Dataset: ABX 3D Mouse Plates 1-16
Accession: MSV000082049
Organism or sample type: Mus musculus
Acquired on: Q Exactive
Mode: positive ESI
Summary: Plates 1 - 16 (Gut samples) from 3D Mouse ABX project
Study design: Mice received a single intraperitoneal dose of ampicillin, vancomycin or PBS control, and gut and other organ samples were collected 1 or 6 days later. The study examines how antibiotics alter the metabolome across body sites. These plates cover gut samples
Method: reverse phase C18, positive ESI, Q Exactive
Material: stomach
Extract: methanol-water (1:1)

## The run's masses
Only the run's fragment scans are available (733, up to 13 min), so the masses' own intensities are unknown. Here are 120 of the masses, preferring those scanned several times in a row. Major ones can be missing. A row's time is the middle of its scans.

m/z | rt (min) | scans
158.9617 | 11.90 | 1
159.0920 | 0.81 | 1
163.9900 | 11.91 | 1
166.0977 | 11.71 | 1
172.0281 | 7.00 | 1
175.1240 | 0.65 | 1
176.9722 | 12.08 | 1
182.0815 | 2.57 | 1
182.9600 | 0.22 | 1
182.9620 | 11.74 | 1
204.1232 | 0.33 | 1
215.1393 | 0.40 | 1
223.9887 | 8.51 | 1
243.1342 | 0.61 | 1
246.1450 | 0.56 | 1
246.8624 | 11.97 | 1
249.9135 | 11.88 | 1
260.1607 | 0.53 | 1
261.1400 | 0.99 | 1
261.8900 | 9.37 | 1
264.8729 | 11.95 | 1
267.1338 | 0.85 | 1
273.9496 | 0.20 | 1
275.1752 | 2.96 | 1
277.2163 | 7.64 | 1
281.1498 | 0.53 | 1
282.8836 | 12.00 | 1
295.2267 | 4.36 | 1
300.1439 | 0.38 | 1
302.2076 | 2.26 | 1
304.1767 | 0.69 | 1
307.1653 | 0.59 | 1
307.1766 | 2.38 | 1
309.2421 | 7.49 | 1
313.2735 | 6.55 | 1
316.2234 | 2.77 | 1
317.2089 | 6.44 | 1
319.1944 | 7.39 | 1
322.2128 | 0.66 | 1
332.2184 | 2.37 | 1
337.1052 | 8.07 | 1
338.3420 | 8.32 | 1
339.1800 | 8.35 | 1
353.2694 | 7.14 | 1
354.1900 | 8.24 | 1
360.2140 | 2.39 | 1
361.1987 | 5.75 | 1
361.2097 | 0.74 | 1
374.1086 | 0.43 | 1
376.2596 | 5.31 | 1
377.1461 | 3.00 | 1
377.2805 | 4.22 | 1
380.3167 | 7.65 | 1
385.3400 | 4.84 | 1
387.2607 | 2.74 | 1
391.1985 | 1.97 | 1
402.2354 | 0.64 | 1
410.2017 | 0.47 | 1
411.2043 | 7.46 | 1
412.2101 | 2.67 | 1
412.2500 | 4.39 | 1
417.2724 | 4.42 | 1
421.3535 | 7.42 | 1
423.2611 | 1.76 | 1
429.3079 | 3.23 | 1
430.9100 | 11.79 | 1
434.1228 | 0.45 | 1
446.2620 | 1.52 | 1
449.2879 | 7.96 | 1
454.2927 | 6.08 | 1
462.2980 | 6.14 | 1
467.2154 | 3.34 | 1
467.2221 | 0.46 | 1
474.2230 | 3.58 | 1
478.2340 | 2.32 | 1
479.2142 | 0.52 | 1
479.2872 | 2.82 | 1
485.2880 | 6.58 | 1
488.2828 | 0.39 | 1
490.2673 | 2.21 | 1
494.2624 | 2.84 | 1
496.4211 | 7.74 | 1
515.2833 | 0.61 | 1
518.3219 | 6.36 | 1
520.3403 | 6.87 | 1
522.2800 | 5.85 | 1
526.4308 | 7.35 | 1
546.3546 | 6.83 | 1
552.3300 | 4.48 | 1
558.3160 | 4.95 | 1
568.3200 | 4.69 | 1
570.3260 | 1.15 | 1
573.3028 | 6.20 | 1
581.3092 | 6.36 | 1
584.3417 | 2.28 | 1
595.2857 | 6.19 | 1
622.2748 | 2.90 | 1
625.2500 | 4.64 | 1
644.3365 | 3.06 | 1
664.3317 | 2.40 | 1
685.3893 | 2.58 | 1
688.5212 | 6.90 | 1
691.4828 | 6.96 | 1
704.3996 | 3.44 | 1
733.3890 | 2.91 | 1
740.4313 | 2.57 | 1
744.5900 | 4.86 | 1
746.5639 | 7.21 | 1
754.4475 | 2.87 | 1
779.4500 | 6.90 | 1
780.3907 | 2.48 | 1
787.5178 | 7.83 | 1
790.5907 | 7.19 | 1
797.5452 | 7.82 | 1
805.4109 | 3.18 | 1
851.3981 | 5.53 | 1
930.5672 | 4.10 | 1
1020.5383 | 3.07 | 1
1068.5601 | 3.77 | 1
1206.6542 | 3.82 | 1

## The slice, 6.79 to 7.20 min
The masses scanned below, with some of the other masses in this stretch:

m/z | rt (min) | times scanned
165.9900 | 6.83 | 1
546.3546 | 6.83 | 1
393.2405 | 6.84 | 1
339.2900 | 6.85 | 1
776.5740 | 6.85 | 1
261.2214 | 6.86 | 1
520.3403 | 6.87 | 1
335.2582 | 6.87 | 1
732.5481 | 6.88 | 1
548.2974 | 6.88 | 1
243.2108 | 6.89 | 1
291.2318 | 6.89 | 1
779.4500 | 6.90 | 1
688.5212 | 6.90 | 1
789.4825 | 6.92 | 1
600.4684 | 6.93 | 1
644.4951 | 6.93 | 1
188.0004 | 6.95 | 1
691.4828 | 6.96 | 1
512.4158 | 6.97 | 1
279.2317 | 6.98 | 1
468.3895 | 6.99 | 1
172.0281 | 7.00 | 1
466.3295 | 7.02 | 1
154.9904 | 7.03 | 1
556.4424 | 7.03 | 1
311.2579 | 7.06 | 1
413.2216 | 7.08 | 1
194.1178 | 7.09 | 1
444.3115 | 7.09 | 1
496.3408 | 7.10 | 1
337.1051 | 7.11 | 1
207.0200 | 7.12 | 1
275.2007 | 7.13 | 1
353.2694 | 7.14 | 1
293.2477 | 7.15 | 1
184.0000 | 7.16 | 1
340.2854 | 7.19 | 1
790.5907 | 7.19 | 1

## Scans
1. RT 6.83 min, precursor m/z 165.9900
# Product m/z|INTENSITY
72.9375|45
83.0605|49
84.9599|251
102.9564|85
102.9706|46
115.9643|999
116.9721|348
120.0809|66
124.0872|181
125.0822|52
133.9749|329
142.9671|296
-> Reads as inorganic or metal-containing ion. Estimated probability 0.80.

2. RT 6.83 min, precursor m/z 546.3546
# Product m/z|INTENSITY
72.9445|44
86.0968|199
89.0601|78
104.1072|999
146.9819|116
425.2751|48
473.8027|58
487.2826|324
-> C26H54NO7P, seen as [M+Na]+: LPC 18:0. The spectrum gives chain length, not branching or attachment site. Belongs to lysophosphatidylcholine.
Peak assignments: m/z 86.0968 C5H12N+; m/z 104.1072 C5H14NO+; m/z 146.9819 C2H5NaO4P+; m/z 487.2826 C23H45NaO7P+ (loss of C3H9N)

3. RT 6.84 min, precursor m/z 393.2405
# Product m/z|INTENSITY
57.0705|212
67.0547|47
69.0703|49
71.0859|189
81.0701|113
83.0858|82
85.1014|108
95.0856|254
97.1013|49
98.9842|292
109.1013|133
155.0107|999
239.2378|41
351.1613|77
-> Composition C19H38O6P+; not identified further. Estimated probability 1.00. Likely class: Glycerophospholipids.
Peak assignments: m/z 57.0705 C4H9+; m/z 67.0547 C5H7+; m/z 69.0703 C5H9+; m/z 71.0859 C5H11+; m/z 81.0701 C6H9+; m/z 83.0858 C6H11+; m/z 85.1014 C6H13+; m/z 95.0856 C7H11+; m/z 97.1013 C7H13+; m/z 98.9842 H4O4P+; m/z 109.1013 C8H13+; m/z 155.0107 C3H8O5P+; m/z 239.2378 C16H31O+

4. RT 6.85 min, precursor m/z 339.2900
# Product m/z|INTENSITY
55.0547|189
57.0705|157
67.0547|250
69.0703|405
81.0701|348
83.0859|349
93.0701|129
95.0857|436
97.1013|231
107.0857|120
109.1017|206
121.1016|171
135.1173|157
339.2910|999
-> Composition C21H39O3+; not identified further. Estimated probability 1.00. Likely class: Glycerolipids.
Peak assignments: m/z 55.0547 C4H7+; m/z 57.0705 C4H9+; m/z 67.0547 C5H7+; m/z 69.0703 C5H9+; m/z 81.0701 C6H9+; m/z 83.0859 C6H11+; m/z 93.0701 C7H9+; m/z 95.0857 C7H11+; m/z 97.1013 C7H13+; m/z 107.0857 C8H11+; m/z 109.1017 C8H13+; m/z 121.1016 C9H13+; m/z 135.1173 C10H15+; m/z 339.2910 precursor

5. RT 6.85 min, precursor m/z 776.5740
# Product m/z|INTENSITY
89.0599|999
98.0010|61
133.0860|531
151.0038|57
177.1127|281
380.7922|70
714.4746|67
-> Ion formula probably C38H82NO14+. Estimated probability 0.59.
Candidates for C38H78O14 [M+NH4]+, with the chance of each: CCCCCCCCCCCCOCCOCCOCCOCCOCCOCCOCCOCCOCCOCCOCCOCCOCCO, p=0.46; not listed, p=0.54
Peak assignments: m/z 89.0599 C4H9O2+; m/z 133.0860 C6H13O3+; m/z 177.1127 C8H17O4+

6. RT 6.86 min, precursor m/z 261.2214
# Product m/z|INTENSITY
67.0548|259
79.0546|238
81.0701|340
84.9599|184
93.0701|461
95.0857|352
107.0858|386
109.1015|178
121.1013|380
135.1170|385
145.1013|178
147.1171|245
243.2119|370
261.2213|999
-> Composition C18H29O+; not identified further. Estimated probability 1.00.
Peak assignments: m/z 67.0548 C5H7+; m/z 79.0546 C6H7+; m/z 81.0701 C6H9+; m/z 93.0701 C7H9+; m/z 95.0857 C7H11+; m/z 107.0858 C8H11+; m/z 109.1015 C8H13+; m/z 121.1013 C9H13+; m/z 135.1170 C10H15+; m/z 145.1013 C11H13+; m/z 147.1171 C11H15+; m/z 243.2119 C18H27+ (loss of H2O); m/z 261.2213 precursor

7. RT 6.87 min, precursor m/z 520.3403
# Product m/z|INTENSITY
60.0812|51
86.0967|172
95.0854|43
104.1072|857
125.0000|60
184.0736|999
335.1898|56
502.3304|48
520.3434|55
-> Level 3: LPC 18:2 | C26H50NO7P | [M+H]+.
Peak assignments: m/z 60.0812 C3H10N+; m/z 86.0967 C5H12N+; m/z 95.0854 C7H11+; m/z 104.1072 C5H14NO+; m/z 125.0000 C2H6O4P+; m/z 184.0736 C5H15NO4P+; m/z 502.3304 C26H49NO6P+ (loss of H2O); m/z 520.3434 precursor

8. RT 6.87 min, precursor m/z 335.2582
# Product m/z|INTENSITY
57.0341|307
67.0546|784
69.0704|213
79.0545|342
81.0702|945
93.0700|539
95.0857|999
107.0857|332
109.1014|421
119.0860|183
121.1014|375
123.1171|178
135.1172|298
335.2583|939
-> Composition C21H35O3+; not identified further. Estimated probability 1.00.
Peak assignments: m/z 57.0341 C3H5O+; m/z 67.0546 C5H7+; m/z 69.0704 C5H9+; m/z 79.0545 C6H7+; m/z 81.0702 C6H9+; m/z 93.0700 C7H9+; m/z 95.0857 C7H11+; m/z 107.0857 C8H11+; m/z 109.1014 C8H13+; m/z 119.0860 C9H11+; m/z 121.1014 C9H13+; m/z 123.1171 C9H15+; m/z 135.1172 C10H15+; m/z 335.2583 precursor

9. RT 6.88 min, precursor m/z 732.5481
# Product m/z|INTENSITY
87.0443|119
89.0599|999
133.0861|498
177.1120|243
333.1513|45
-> Tentatively CCCCCCCCCCCCOCCOCCOCCOCCOCCOCCOCCOCCOCCOCCOCCOCCO or a related isomer (C36H74O13, [M+NH4]+). Estimated probability 0.51. Likely class: Organooxygen compounds.
Peak assignments: m/z 87.0443 C4H7O2+; m/z 89.0599 C4H9O2+; m/z 133.0861 C6H13O3+; m/z 177.1120 C8H17O4+

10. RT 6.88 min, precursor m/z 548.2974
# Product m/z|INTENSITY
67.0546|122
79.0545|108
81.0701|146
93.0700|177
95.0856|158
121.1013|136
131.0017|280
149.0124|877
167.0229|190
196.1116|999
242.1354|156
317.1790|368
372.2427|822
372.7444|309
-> A weak lead: LPS 18:0, C24H48NO9P, [M+Na]+. A better scan would help confirm this. Estimated probability 0.57.
Peak assignments: m/z 67.0546 C5H7+; m/z 79.0545 C6H7+; m/z 81.0701 C6H9+; m/z 93.0700 C7H9+; m/z 95.0856 C7H11+; m/z 121.1013 C9H13+; m/z 196.1116 C14H14N+; m/z 242.1354 C10H21NNaO4+

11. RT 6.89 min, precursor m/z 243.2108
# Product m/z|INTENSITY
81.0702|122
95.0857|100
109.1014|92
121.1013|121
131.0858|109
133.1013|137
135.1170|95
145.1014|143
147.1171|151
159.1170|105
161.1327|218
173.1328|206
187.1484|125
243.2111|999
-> Composition C18H27+; not identified further. Estimated probability 1.00.
Peak assignments: m/z 81.0702 C6H9+; m/z 95.0857 C7H11+; m/z 109.1014 C8H13+; m/z 121.1013 C9H13+; m/z 131.0858 C10H11+; m/z 133.1013 C10H13+; m/z 135.1170 C10H15+; m/z 145.1014 C11H13+ (loss of C7H14); m/z 147.1171 C11H15+ (loss of C7H12); m/z 159.1170 C12H15+ (loss of C6H12); m/z 161.1327 C12H17+ (loss of C6H10); m/z 173.1328 C13H17+ (loss of C5H10); m/z 187.1484 C14H19+ (loss of C4H8); m/z 243.2111 precursor

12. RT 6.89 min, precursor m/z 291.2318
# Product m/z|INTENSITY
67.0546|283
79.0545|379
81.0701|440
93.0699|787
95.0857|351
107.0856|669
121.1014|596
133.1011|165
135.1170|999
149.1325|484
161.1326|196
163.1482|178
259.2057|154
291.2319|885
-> Composition C19H31O2+; not identified further. Estimated probability 1.00. Likely class: Fatty Acyls.
Peak assignments: m/z 67.0546 C5H7+; m/z 79.0545 C6H7+; m/z 81.0701 C6H9+; m/z 93.0699 C7H9+; m/z 95.0857 C7H11+; m/z 107.0856 C8H11+; m/z 121.1014 C9H13+; m/z 133.1011 C10H13+; m/z 135.1170 C10H15+; m/z 149.1325 C11H17+; m/z 161.1326 C12H17+; m/z 163.1482 C12H19+; m/z 259.2057 C18H27O+ (loss of CH4O); m/z 291.2319 precursor

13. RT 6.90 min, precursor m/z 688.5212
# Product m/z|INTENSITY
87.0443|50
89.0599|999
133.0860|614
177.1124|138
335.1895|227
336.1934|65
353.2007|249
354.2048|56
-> C34H74NO12+; most likely C34H70O12 as [M+NH4]+. No structure assigned. Estimated probability 0.84. Likely class: Organooxygen compounds.
Candidates for C34H70O12 [M+NH4]+, with the chance of each: CCCCCCCCCCCCOCCOCCOCCOCCOCCOCCOCCOCCOCCOCCOCCO, p=0.36; CCCCCCCCCCC(C)OCCOCCOCCOCCOCCOCCOCCOCCOCCOCCOCCO (in silico), p=0.04; not listed, p=0.60
Peak assignments: m/z 87.0443 C4H7O2+; m/z 89.0599 C4H9O2+; m/z 133.0860 C6H13O3+; m/z 177.1124 C8H17O4+

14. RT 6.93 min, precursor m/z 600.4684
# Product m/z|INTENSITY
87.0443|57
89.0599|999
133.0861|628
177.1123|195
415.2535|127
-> [M+NH4]+ of C30H62O10; probably Polidocanol, CCCCCCCCCCCCOCCOCCOCCOCCOCCOCCOCCOCCOCCO or a near isomer. Estimated probability 0.86. Likely class: Organooxygen compounds.
Peak assignments: m/z 87.0443 C4H7O2+; m/z 89.0599 C4H9O2+; m/z 133.0861 C6H13O3+; m/z 177.1123 C8H17O4+; m/z 415.2535 C18H39O10+

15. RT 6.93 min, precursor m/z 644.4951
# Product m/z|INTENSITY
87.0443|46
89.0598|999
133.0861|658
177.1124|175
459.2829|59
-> C32H70NO11+; most likely C32H66O11 as [M+NH4]+. No structure assigned. Estimated probability 0.89. Likely class: Organooxygen compounds.
Candidates for C32H66O11 [M+NH4]+, with the chance of each: CCCCCCCCCCCCOCCOCCOCCOCCOCCOCCOCCOCCOCCOCCO, p=0.37; CC(C)CC(C)CC(CC(C)C)OCCOCCOCCOCCOCCOCCOCCOCCOCCOCCO, p=0.06; CCCCCCCCCCC(C)OCCOCCOCCOCCOCCOCCOCCOCCOCCOCCO (in silico), p=0.04; not listed, p=0.53
Peak assignments: m/z 87.0443 C4H7O2+; m/z 89.0598 C4H9O2+; m/z 133.0861 C6H13O3+; m/z 177.1124 C8H17O4+; m/z 459.2829 C20H43O11+

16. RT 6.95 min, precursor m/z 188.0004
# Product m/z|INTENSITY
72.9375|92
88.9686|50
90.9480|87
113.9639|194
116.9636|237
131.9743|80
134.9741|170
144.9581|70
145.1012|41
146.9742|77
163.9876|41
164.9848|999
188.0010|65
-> Reads as inorganic or metal-containing ion. Estimated probability 0.80.

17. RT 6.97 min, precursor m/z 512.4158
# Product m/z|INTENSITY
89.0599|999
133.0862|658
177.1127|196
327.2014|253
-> C26H58NO8+; most likely C26H54O8 as [M+NH4]+. No structure assigned. Estimated probability 0.96. Likely class: Organooxygen compounds.
Peak assignments: m/z 89.0599 C4H9O2+; m/z 133.0862 C6H13O3+; m/z 177.1127 C8H17O4+; m/z 327.2014 C14H31O8+

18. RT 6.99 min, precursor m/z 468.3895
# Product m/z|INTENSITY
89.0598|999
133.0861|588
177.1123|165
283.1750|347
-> C24H54NO7+; most likely C24H50O7 as [M+NH4]+. No structure assigned. Estimated probability 0.90. Likely class: Organooxygen compounds.
Candidates for C24H50O7 [M+NH4]+, with the chance of each: Hexaethylene glycol monododecyl ether, CCCCCCCCCCCCOCCOCCOCCOCCOCCOCCO, p=0.15; CCCCCCCCCCC(C)OCCOCCOCCOCCOCCOCCO (in silico), p=0.05; CCCCCCCC(CCCC)OCCOCCOCCOCCOCCOCCO, p=0.04; not listed, p=0.76
Peak assignments: m/z 283.1750 C12H27O7+

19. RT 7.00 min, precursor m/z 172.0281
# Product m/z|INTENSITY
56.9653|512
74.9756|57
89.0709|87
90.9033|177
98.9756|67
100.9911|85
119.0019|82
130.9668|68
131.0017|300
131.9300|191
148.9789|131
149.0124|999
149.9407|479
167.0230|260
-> Likely calcium adduct ion: CaC6H9N2Na+. Estimated probability 0.75.

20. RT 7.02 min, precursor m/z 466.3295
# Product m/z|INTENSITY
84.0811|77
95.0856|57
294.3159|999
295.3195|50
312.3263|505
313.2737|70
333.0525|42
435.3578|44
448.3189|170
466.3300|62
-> C23H49NO6P+; most likely C23H48NO6P as [M+H]+. No structure assigned. Estimated probability 0.95. Likely class: Glycerophospholipids.
Candidates for C23H48NO6P [M+H]+, with the chance of each: CCCCCCCCC=CCCCCCCCCNCCOP(=O)(O)OCC(O)CO (in silico), p=0.09; not listed, p=0.91
Peak assignments: m/z 84.0811 C5H10N+; m/z 95.0856 C7H11+; m/z 294.3159 C20H40N+; m/z 312.3263 C20H42NO+; m/z 313.2737 C19H37O3+; m/z 448.3189 C23H47NO5P+ (loss of H2O); m/z 466.3300 precursor

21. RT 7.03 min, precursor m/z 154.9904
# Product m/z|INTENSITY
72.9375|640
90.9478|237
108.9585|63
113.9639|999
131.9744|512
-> Reads as inorganic or metal-containing ion. Estimated probability 0.80.

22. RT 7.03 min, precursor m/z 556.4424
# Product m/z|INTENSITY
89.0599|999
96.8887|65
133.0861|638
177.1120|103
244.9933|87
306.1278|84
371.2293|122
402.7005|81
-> [M+NH4]+ of C28H58O9; probably Octaethylene glycol monododecyl ether, CCCCCCCCCCCCOCCOCCOCCOCCOCCOCCOCCOCCO or a near isomer. Estimated probability 0.73. Likely class: Organooxygen compounds.
Peak assignments: m/z 89.0599 C4H9O2+; m/z 133.0861 C6H13O3+; m/z 177.1120 C8H17O4+; m/z 371.2293 C16H35O9+

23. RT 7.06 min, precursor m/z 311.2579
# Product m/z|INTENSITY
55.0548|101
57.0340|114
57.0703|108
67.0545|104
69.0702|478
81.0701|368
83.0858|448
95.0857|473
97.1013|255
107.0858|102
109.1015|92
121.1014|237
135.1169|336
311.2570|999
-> C19H35O3+; most likely C19H36O4 as [M+H-H2O]+. No structure assigned. Estimated probability 0.87. Likely class: Glycerolipids.
Peak assignments: m/z 55.0548 C4H7+; m/z 57.0340 C3H5O+; m/z 57.0703 C4H9+; m/z 67.0545 C5H7+; m/z 69.0702 C5H9+; m/z 81.0701 C6H9+; m/z 83.0858 C6H11+; m/z 95.0857 C7H11+; m/z 97.1013 C7H13+; m/z 107.0858 C8H11+; m/z 109.1015 C8H13+; m/z 121.1014 C9H13+; m/z 135.1169 C10H15+; m/z 311.2570 precursor

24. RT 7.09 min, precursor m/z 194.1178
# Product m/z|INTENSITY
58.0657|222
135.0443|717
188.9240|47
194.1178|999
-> [M]+ of C11H16NO2; best candidate, uncertain: (4-carboxyphenyl)methyl-trimethylazanium, C[N+](C)(C)Cc1ccc(C(=O)O)cc1. Estimated probability 0.57.
Candidates for C11H16NO2 [M]+, with the chance of each: (4-carboxyphenyl)methyl-trimethylazanium, C[N+](C)(C)Cc1ccc(C(=O)O)cc1, p=0.57; (3-carboxyphenyl)methyl-trimethylazanium, C[N+](C)(C)Cc1cccc(C(=O)O)c1, p=0.06; not listed, p=0.37
Peak assignments: m/z 58.0657 C3H8N+; m/z 135.0443 C8H7O2+ (loss of C3H9N); m/z 194.1178 precursor

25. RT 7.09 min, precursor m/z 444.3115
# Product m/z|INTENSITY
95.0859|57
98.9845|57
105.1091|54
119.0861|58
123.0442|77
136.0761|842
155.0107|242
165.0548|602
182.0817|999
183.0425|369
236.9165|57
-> A weak lead: FA 18:2 amide of tyrosine, C27H41NO4, [M+H]+. Estimated probability 0.58.
Peak assignments: m/z 95.0859 C7H11+; m/z 119.0861 C9H11+; m/z 123.0442 C7H7O2+; m/z 136.0761 C8H10NO+; m/z 165.0548 C9H9O3+; m/z 182.0817 C9H12NO3+

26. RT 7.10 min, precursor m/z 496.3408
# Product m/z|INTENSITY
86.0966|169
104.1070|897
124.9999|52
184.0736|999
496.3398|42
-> [M+H]+ of LPC 16:0, C24H50NO7P (rule-based lipid annotation).
Peak assignments: m/z 86.0966 C5H12N+; m/z 104.1070 C5H14NO+; m/z 124.9999 C2H6O4P+; m/z 184.0736 C5H15NO4P+; m/z 496.3398 precursor

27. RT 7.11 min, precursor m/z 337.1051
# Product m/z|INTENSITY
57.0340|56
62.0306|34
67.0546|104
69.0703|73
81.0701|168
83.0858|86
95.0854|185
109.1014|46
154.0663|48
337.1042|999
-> C18H18NaO5+; most likely C18H18O5 as [M+Na]+. No structure assigned. Estimated probability 0.73.
Peak assignments: m/z 57.0340 C3H5O+; m/z 67.0546 C5H7+; m/z 69.0703 C5H9+; m/z 81.0701 C6H9+; m/z 83.0858 C6H11+; m/z 95.0854 C7H11+; m/z 109.1014 C8H13+; m/z 337.1042 precursor

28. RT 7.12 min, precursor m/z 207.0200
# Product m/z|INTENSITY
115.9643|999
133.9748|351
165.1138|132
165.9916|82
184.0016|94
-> Reads as inorganic or metal-containing ion. A better scan would help confirm this. Estimated probability 0.78.

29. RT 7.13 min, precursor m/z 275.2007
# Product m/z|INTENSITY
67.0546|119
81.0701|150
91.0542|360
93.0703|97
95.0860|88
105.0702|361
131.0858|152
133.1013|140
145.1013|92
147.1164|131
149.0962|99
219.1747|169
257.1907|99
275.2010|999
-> Composition C18H27O2+; not identified further. Possibly formed in the source. Estimated probability 1.00.
Peak assignments: m/z 67.0546 C5H7+; m/z 81.0701 C6H9+; m/z 91.0542 C7H7+; m/z 93.0703 C7H9+; m/z 95.0860 C7H11+; m/z 105.0702 C8H9+; m/z 131.0858 C10H11+; m/z 133.1013 C10H13+; m/z 145.1013 C11H13+; m/z 147.1164 C11H15+; m/z 149.0962 C10H13O+; m/z 219.1747 C15H23O+ (loss of C3H4O); m/z 257.1907 C18H25O+ (loss of H2O); m/z 275.2010 precursor

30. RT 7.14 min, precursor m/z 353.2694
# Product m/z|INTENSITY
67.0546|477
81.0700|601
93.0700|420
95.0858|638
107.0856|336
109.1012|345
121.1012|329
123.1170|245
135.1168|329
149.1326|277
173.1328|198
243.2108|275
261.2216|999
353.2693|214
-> A weak lead: MG 18:3, C21H36O4, [M+H]+. Estimated probability 0.57.
Peak assignments: m/z 67.0546 C5H7+; m/z 81.0700 C6H9+; m/z 93.0700 C7H9+; m/z 95.0858 C7H11+; m/z 107.0856 C8H11+; m/z 109.1012 C8H13+; m/z 121.1012 C9H13+; m/z 123.1170 C9H15+; m/z 135.1168 C10H15+; m/z 149.1326 C11H17+; m/z 173.1328 C13H17+; m/z 243.2108 C18H27+; m/z 261.2216 C18H29O+ (loss of C3H8O3); m/z 353.2693 precursor

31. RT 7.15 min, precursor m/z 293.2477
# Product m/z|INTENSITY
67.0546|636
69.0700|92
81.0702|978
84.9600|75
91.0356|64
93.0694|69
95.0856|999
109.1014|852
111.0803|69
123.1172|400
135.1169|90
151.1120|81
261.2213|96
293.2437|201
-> Composition C19H33O2+; not identified further. Estimated probability 1.00. Likely class: Fatty Acyls.
Peak assignments: m/z 67.0546 C5H7+; m/z 69.0700 C5H9+; m/z 81.0702 C6H9+; m/z 93.0694 C7H9+; m/z 95.0856 C7H11+; m/z 109.1014 C8H13+; m/z 111.0803 C7H11O+; m/z 123.1172 C9H15+; m/z 135.1169 C10H15+; m/z 151.1120 C10H15O+; m/z 261.2213 C18H29O+ (loss of CH4O)

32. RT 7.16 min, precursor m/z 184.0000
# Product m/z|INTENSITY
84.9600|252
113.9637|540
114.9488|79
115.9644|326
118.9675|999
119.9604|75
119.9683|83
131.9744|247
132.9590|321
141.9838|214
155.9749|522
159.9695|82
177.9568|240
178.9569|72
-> Reads as inorganic or metal-containing ion. Estimated probability 0.80.

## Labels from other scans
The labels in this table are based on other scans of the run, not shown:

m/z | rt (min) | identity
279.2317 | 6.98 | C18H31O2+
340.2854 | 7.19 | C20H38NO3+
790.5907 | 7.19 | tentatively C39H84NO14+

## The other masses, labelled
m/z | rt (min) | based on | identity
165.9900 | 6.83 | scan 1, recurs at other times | probably an inorganic or metal-containing ion (perhaps background, or a peak's tail)
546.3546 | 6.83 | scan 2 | putatively LPC 18:0, C26H54NO7P [M+Na]+
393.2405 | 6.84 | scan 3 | C19H38O6P+
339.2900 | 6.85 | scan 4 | C21H39O3+
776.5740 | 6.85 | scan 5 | tentatively C38H82NO14+, in a PEG-type series, so probably a contaminant
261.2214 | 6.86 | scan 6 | C18H29O+
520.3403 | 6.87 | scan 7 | LPC 18:2, C26H50NO7P [M+H]+
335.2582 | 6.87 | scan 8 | C21H35O3+
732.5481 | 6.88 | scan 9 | tentatively CCCCCCCCCCCCOCCOCCOCCOCCOCCOCCOCCOCCOCCOCCOCCOCCO or an isomer, C36H74O13 [M+NH4]+, usually a lab contaminant
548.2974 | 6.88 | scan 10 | tentatively LPS 18:0, C24H48NO9P [M+Na]+
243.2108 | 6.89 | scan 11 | C18H27+
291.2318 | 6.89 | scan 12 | C19H31O2+
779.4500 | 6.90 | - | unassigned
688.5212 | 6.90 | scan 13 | probably C34H70O12 [M+NH4]+, in a PEG-type series, so probably a contaminant
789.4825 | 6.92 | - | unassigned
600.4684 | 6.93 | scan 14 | likely Polidocanol or an isomer, C30H62O10 [M+NH4]+, usually a lab contaminant
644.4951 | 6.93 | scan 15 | probably C32H66O11 [M+NH4]+, in a PEG-type series, so probably a contaminant
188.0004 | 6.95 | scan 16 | probably an inorganic or metal-containing ion
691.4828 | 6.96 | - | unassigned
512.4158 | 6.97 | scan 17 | probably C26H54O8 [M+NH4]+, in a PEG-type series, so probably a contaminant
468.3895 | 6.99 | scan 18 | probably C24H50O7 [M+NH4]+, in a PEG-type series, so probably a contaminant
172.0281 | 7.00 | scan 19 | probably a calcium adduct ion
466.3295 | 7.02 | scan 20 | probably C23H48NO6P [M+H]+
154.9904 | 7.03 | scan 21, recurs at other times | probably an inorganic or metal-containing ion (perhaps background, or a peak's tail)
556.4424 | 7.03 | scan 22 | likely Octaethylene glycol monododecyl ether or an isomer, C28H58O9 [M+NH4]+, usually a lab contaminant
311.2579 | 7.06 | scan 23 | probably C19H36O4 [M+H-H2O]+
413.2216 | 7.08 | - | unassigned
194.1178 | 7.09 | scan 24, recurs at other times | tentatively (4-carboxyphenyl)methyl-trimethylazanium, C11H16NO2 [M]+, usually a lab contaminant (perhaps background, or a peak's tail)
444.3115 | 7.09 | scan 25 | tentatively FA 18:2 amide of tyrosine, C27H41NO4 [M+H]+
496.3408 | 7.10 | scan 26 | LPC 16:0, C24H50NO7P [M+H]+
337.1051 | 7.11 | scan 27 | probably C18H18O5 [M+Na]+
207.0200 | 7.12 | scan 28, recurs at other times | probably an inorganic or metal-containing ion (perhaps background, or a peak's tail)
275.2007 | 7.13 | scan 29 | C18H27O2+
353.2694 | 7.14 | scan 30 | tentatively MG 18:3, C21H36O4 [M+H]+
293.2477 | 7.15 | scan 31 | C19H33O2+
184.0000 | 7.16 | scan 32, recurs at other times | probably an inorganic or metal-containing ion (perhaps background, or a peak's tail)